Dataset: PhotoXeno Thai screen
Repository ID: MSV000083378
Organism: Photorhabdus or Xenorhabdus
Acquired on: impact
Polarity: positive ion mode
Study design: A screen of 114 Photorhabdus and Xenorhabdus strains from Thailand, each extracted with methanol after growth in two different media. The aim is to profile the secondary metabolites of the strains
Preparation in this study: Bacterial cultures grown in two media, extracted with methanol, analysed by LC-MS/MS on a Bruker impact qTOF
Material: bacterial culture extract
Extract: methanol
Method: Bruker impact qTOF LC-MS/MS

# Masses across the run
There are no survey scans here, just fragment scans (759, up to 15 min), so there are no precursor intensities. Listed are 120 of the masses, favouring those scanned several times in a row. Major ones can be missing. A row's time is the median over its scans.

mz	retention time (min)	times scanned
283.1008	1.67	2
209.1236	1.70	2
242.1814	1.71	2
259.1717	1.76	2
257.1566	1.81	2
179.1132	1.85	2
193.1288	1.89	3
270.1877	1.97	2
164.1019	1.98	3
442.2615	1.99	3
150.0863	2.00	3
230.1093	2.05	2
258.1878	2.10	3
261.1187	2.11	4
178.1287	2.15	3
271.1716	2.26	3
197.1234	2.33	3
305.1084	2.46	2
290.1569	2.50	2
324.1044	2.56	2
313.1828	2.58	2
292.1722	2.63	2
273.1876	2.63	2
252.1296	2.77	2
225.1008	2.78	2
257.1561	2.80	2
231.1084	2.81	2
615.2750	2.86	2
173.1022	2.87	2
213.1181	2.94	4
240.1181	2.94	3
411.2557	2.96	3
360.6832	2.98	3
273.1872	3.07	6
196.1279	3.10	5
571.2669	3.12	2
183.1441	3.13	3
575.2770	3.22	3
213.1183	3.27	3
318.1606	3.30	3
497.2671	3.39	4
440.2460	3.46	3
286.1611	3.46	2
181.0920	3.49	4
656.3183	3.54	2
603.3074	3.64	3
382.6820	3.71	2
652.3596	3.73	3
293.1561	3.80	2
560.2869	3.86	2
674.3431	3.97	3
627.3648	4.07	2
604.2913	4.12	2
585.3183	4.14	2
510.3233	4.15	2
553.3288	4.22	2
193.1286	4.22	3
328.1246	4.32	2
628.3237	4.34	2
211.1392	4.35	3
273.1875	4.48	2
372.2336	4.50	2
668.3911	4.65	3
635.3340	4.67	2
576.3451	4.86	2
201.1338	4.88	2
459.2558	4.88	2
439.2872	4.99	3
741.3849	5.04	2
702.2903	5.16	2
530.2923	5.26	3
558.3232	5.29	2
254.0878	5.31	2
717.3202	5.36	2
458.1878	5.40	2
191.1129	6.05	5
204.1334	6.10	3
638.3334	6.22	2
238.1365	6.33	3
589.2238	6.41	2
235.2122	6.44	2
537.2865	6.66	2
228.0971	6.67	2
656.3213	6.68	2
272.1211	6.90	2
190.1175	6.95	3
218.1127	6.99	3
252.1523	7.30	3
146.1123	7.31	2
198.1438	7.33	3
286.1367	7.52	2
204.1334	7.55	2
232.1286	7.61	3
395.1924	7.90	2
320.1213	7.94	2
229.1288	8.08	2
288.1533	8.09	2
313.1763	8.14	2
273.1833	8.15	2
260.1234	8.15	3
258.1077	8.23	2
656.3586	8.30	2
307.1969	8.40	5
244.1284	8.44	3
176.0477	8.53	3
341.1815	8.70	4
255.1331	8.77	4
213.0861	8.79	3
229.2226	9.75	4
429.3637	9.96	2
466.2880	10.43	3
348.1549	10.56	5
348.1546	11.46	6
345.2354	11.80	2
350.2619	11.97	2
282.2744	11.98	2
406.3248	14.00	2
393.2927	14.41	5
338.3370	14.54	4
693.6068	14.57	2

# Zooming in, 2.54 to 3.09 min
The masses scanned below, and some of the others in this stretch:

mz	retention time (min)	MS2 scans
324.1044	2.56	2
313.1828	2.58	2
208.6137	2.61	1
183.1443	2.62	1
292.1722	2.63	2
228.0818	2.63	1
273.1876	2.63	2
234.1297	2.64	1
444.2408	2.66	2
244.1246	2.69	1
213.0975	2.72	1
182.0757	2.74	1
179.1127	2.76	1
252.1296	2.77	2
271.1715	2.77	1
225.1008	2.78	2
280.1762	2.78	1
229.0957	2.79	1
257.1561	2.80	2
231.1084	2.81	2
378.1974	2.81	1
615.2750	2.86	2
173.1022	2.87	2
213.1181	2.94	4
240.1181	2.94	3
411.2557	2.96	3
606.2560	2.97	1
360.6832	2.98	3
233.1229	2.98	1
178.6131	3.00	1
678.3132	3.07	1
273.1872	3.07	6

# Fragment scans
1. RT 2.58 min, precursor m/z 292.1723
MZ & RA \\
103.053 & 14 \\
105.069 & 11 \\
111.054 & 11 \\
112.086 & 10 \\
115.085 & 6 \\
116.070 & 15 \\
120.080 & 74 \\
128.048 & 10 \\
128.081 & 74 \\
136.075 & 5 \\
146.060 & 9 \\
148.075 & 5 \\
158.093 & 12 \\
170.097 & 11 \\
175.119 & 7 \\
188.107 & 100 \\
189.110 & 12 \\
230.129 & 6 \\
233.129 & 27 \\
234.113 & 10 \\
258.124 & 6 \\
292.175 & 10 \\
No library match. Candidate ion formulas, none certain: C13H26NO6+, score 0.34. Fragments with one fitting formula: 116.070 C5H10NO2+, 115.085 C5H11N2O+.

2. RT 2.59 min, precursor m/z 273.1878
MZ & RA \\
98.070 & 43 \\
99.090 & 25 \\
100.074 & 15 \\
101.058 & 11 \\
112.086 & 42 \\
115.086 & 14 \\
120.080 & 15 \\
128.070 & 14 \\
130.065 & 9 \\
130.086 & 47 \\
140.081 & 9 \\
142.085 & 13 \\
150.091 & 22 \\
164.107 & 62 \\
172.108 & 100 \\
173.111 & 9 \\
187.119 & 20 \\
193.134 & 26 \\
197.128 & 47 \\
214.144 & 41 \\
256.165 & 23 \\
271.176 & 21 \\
Ion formula probably C12H25N4O3+. Confidence 0.74.
Annotated peaks:
- 98.070 C4H8N3+ (C8H17NO3 lost)
- 99.090 C5H11N2+ (C7H14N2O3 lost)
- 100.074 C5H10NO+ (C7H15N3O2 lost)
- 101.058 C5H9O2+ (C7H16N4O lost)
- 112.086 C5H10N3+ (C7H15NO3 lost)
- 115.086 C5H11N2O+ (C7H14N2O2 lost)
- 128.070 C6H10NO2+ (C6H15N3O lost)
- 130.065 C9H8N+
- 130.086 C6H12NO2+ (C6H13N3O lost)
- 140.081 C6H10N3O+ (C6H15NO2 lost)
- 142.085 C7H12NO2+ (C5H13N3O lost)
- 150.091 C9H12NO+
- 164.107 C10H14NO+
- 172.108 C7H14N3O2+ (C5H11NO lost)
- 187.119 C7H15N4O2+ (C5H10O lost)
- 193.134 C11H17N2O+
- 197.128 C10H17N2O2+ (C2H8N2O lost)
- 214.144 C11H20NO3+ (CH5N3 lost)
- 256.165 C12H22N3O3+ (NH3 lost)

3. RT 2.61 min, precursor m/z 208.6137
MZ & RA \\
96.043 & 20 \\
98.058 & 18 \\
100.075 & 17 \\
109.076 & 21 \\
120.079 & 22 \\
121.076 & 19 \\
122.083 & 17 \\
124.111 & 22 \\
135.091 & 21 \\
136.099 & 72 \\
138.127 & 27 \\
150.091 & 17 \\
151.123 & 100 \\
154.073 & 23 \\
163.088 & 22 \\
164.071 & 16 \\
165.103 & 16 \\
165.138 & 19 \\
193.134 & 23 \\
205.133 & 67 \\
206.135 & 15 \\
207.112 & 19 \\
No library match. No formula scored well.

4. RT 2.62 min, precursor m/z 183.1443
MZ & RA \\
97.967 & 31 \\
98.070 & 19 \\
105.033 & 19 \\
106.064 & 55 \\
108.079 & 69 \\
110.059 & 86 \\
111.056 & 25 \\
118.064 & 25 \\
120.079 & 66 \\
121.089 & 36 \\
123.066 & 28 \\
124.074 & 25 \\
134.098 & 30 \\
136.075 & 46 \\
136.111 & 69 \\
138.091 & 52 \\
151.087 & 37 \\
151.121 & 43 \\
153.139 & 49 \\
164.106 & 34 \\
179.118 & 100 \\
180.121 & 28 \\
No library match. No formula scored well.

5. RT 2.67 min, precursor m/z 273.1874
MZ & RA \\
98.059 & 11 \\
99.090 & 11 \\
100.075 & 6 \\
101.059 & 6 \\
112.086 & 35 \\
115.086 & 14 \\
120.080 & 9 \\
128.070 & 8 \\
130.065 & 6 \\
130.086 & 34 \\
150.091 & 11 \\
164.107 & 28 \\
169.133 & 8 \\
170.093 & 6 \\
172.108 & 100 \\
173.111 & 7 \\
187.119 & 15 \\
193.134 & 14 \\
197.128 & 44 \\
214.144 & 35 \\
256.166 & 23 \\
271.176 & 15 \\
Likely formula C12H24N4O3 ([M+H]+, ion C12H25N4O3+). Confidence 0.71.
Annotated peaks:
- 98.059 C5H8NO+ (C7H17N3O2 lost)
- 99.090 C5H11N2+ (C7H14N2O3 lost)
- 100.075 C5H10NO+ (C7H15N3O2 lost)
- 101.059 C5H9O2+ (C7H16N4O lost)
- 112.086 C5H10N3+ (C7H15NO3 lost)
- 115.086 C5H11N2O+ (C7H14N2O2 lost)
- 128.070 C6H10NO2+ (C6H15N3O lost)
- 130.065 C9H8N+
- 130.086 C6H12NO2+ (C6H13N3O lost)
- 150.091 C9H12NO+
- 164.107 C10H14NO+
- 169.133 C9H17N2O+ (C3H8N2O2 lost)
- 172.108 C7H14N3O2+ (C5H11NO lost)
- 187.119 C7H15N4O2+ (C5H10O lost)
- 193.134 C11H17N2O+
- 197.128 C10H17N2O2+ (C2H8N2O lost)
- 214.144 C11H20NO3+ (CH5N3 lost)
- 256.166 C12H22N3O3+ (NH3 lost)

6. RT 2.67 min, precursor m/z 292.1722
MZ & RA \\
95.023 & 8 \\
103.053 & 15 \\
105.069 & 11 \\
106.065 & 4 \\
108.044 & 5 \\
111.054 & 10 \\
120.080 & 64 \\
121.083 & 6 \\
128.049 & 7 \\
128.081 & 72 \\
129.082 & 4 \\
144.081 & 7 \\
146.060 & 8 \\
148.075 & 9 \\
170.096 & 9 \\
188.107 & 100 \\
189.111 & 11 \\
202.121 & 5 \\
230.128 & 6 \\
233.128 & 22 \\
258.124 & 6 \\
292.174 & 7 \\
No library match. Candidate ion formulas, none certain: C13H26NO6+, score 0.48.

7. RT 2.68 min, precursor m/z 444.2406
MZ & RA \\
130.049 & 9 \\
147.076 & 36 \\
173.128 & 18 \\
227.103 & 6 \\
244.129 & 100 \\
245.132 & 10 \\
Likely formula C19H33N5O7 ([M+H]+, ion C19H34N5O7+). Confidence 1.00.
Possible structures for C19H33N5O7 [M+H]+ (probability):
- CCC(C)C(NC(=O)C(N)CO)C(=O)N1CCCC1C(=O)NC(CCC(N)=O)C(=O)O (in silico): 13%
- CC(C)CC(NC(=O)C(N)CO)C(=O)N1CCCC1C(=O)NC(CCC(N)=O)C(=O)O (in silico): 6%
- something else: 81%
Annotated peaks:
- 130.049 C5H8NO3+
- 147.076 C5H11N2O3+
- 173.128 C8H17N2O2+
- 227.103 C10H15N2O4+

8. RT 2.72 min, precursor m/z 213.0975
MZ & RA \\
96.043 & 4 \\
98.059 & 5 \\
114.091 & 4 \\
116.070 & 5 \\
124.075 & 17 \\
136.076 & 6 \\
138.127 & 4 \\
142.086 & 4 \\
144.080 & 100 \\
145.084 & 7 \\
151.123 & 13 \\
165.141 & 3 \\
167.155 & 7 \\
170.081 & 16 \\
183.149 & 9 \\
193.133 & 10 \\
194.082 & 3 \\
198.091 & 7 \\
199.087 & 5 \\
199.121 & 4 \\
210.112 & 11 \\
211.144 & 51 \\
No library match. No formula scored well.

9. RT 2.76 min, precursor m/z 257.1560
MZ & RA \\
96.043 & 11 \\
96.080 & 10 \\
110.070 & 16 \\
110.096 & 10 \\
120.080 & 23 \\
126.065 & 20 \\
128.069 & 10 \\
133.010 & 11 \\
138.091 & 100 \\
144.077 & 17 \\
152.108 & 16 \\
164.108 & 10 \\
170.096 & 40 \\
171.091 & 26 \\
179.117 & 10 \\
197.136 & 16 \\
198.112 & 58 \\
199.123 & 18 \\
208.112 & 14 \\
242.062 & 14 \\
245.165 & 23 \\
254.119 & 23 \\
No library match. No formula scored well. Precursor loses C2H4O2 to 197.136.

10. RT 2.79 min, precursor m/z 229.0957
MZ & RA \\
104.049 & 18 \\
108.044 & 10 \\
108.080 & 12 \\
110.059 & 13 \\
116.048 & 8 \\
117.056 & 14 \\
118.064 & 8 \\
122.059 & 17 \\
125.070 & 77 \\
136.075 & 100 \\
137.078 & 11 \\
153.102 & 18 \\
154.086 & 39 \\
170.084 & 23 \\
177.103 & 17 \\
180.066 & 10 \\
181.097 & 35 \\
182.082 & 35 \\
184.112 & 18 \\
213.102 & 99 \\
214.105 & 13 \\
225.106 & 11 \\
Ion formula probably C13H13N2O2+. Confidence 0.58.
Annotated peaks:
- 104.049 C7H6N+ (C6H7NO2 lost)
- 108.044 C6H6NO+ (C7H7NO lost)
- 108.080 C7H10N+ (C6H3NO2 lost)
- 110.059 C6H8NO+ (C7H5NO lost)
- 116.048 C8H6N+ (C5H7NO2 lost)
- 118.064 C8H8N+ (C5H5NO2 lost)
- 122.059 C7H8NO+ (C6H5NO lost)
- 125.070 C6H9N2O+ (C7H4O lost)
- 136.075 C8H10NO+ (C5H3NO lost)

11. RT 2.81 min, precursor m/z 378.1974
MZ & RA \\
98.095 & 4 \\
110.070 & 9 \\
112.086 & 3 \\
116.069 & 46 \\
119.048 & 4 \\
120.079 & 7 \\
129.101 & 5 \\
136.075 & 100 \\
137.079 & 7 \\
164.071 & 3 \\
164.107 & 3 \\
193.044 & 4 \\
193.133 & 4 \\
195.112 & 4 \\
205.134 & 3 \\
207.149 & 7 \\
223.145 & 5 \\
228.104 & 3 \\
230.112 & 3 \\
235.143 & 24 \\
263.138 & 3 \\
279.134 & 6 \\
Likely Tyr-Val-Pro, CC(C)C(NC(=O)C(N)Cc1ccc(O)cc1)C(=O)N1CCCC1C(=O)O or a close isomer (C19H27N3O5, [M+H]+). Confidence 0.73. Class: Carboxylic acids and derivatives.
Annotated peaks:
- 110.070 C5H8N3+
- 116.069 C5H10NO2+
- 129.101 C6H13N2O+
- 136.075 C8H10NO+
- 193.133 C11H17N2O+ (C8H11NO4 lost)
- 207.149 C12H19N2O+ (C7H9NO4 lost)
- 235.143 C13H19N2O2+ (C6H9NO3 lost)

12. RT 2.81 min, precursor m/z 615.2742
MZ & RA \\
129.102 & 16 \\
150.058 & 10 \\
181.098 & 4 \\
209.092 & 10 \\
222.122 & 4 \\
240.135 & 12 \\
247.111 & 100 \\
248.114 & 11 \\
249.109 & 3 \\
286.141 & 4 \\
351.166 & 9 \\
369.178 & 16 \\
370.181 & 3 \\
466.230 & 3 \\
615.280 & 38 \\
Likely formula C26H42N6O9S ([M+H]+, ion C26H43N6O9S+). Confidence 0.93. Class: Polypeptides.
Possible structures for C26H42N6O9S [M+H]+ (probability):
- CSCCC(NC(=O)C1CCCN1C(=O)C(CCC(=O)O)NC(=O)C(CCCCN)NC(=O)C1CCC(=O)N1)C(=O)O (in silico): 23%
- something else: 77%
Annotated peaks:
- 129.102 C6H13N2O+
- 150.058 C5H12NO2S+
- 615.280 C26H43N6O9S+ (precursor)

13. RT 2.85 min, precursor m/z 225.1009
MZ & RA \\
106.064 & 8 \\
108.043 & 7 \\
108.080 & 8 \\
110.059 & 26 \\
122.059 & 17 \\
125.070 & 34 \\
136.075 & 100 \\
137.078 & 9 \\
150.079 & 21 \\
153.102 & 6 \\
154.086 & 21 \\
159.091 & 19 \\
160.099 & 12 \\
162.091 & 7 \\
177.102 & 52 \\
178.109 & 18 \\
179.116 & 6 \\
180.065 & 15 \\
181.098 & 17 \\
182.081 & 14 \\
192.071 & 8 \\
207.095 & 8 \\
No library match. Candidate ion formulas, none certain: C14H13N2O+, score 0.70. If right, neutral C14H12N2O, [M+H]+. Assuming C14H13N2O+: fragment formulas: 159.091 C10H11N2+, 136.075 C8H10NO+, 125.070 C6H9N2O+, 122.059 C7H8NO+, 110.059 C6H8NO+, 108.043 C6H6NO+, 106.064 C7H8N+.

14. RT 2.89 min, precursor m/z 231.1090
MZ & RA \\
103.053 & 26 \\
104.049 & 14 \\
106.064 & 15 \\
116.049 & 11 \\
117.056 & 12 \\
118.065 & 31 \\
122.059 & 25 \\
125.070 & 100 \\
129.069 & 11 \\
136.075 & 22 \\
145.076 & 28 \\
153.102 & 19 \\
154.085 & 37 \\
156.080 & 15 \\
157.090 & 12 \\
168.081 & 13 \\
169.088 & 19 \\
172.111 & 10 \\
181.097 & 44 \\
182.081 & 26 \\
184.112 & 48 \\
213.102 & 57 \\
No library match. Candidate ion formulas, none certain: C13H15N2O2+, score 0.79. Assuming C13H15N2O2+: assigned ions: 213.102 C13H13N2O+, 181.097 C9H13N2O2+, 172.111 C12H14N+, 168.081 C12H10N+, 156.080 C11H10N+, 154.085 C8H12NO2+, 145.076 C9H9N2+, 136.075 C8H10NO+, 129.069 C10H9+, 125.070 C6H9N2O+, 122.059 C7H8NO+, 118.065 C8H8N+, 116.049 C8H6N+, 106.064 C7H8N+, 104.049 C7H6N+, 103.053 C8H7+.

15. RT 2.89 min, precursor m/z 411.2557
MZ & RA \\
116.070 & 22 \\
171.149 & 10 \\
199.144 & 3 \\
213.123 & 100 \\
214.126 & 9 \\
Likely CC(C)C(N)C(=O)NC(C(=O)N1CCCC1C(=O)N1CCCC1C(=O)O)C(C)C or a close isomer (C20H34N4O5, [M+H]+). Confidence 0.78. Class: Polypeptides.
Annotated peaks:
- 116.070 C5H10NO2+
- 171.149 C9H19N2O+
- 213.123 C10H17N2O3+ (C10H18N2O2 lost)

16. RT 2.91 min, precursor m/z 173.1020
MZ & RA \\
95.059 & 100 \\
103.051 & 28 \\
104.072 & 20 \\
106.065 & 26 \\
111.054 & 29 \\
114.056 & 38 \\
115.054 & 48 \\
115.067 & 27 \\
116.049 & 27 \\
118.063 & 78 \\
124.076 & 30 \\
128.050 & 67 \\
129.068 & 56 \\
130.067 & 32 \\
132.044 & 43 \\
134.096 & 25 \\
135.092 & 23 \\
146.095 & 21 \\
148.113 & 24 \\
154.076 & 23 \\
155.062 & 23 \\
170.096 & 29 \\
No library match. No formula scored well. Fragments with one fitting formula: 114.056 C5H8NO2+.

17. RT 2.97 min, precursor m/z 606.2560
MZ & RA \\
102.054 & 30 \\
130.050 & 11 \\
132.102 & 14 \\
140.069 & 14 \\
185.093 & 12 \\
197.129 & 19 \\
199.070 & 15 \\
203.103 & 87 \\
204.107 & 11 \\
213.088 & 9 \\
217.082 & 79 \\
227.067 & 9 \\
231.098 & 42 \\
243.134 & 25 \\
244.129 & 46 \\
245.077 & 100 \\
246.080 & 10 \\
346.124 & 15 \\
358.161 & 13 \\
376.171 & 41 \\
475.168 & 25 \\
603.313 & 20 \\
Likely formula C24H39N5O13 ([M+H]+, ion C24H40N5O13+). Confidence 0.79.
Annotated peaks:
- 102.054 C4H8NO2+
- 130.050 C5H8NO3+
- 132.102 C6H14NO2+
- 140.069 C7H10NO2+
- 197.129 C10H17N2O2+
- 199.070 C8H11N2O4+
- 203.103 C8H15N2O4+
- 346.124 C13H20N3O8+
- 358.161 C15H24N3O7+

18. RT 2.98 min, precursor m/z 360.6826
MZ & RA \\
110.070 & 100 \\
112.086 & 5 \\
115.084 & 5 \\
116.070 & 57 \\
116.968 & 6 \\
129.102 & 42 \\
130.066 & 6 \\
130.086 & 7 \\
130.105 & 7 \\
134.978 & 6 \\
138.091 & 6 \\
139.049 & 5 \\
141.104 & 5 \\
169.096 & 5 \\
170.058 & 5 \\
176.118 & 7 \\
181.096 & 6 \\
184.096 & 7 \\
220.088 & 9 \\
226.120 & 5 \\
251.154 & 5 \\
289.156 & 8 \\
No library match. No formula scored well. Fragments with one fitting formula: 116.070 C5H10NO2+, 115.084 C5H11N2O+.

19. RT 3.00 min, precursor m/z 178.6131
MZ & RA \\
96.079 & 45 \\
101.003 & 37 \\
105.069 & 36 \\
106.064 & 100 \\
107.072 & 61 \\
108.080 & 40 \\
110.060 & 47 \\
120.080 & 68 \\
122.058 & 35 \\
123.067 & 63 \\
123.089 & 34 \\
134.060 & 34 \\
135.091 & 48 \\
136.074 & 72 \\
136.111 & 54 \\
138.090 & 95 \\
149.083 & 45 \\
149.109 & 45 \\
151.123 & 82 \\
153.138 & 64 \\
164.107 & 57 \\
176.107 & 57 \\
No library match. No formula scored well.

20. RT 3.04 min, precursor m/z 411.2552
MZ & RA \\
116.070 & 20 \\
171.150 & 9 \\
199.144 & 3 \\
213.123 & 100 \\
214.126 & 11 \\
Likely CC(C)C(N)C(=O)NC(C(=O)N1CCCC1C(=O)N1CCCC1C(=O)O)C(C)C or a close isomer (C20H34N4O5, [M+H]+). Confidence 0.78. Class: Polypeptides.
Annotated peaks:
- 116.070 C5H10NO2+
- 171.150 C9H19N2O+
- 213.123 C10H17N2O3+ (C10H18N2O2 lost)

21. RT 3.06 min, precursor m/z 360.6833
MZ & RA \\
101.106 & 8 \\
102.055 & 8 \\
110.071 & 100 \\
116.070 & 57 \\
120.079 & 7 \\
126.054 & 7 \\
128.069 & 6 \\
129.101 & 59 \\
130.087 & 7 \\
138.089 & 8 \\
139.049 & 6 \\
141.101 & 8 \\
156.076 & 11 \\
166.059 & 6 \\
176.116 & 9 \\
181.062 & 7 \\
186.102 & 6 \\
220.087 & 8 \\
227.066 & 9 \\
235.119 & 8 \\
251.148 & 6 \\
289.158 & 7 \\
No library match. No formula scored well. Fragments with one fitting formula: 116.070 C5H10NO2+, 102.055 C4H8NO2+, 101.106 C5H13N2+.

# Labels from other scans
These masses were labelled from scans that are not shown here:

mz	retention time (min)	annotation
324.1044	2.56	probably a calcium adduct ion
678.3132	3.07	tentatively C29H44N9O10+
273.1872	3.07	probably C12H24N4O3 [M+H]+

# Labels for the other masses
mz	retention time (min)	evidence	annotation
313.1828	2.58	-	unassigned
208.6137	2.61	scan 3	unassigned
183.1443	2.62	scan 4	unassigned
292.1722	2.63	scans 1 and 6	unassigned
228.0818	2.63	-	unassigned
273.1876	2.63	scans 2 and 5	probably C12H24N4O3 [M+H]+
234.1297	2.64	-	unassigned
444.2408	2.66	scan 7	probably C19H33N5O7 [M+H]+
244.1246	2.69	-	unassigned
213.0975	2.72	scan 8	unassigned
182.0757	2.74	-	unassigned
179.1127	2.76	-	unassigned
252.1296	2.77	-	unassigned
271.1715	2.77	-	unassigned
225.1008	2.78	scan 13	unassigned
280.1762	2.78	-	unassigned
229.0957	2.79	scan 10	tentatively C13H13N2O2+
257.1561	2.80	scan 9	unassigned
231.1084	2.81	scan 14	unassigned
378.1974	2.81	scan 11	likely Tyr-Val-Pro or an isomer, C19H27N3O5 [M+H]+
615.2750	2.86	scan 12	probably C26H42N6O9S [M+H]+
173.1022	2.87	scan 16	unassigned
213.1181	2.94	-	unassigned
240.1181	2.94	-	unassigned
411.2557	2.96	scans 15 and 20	likely CC(C)C(N)C(=O)NC(C(=O)N1CCCC1C(=O)N1CCCC1C(=O)O)C(C)C or an isomer, C20H34N4O5 [M+H]+
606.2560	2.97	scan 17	probably C24H39N5O13 [M+H]+
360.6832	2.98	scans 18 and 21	unassigned
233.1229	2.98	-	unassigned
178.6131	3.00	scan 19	unassigned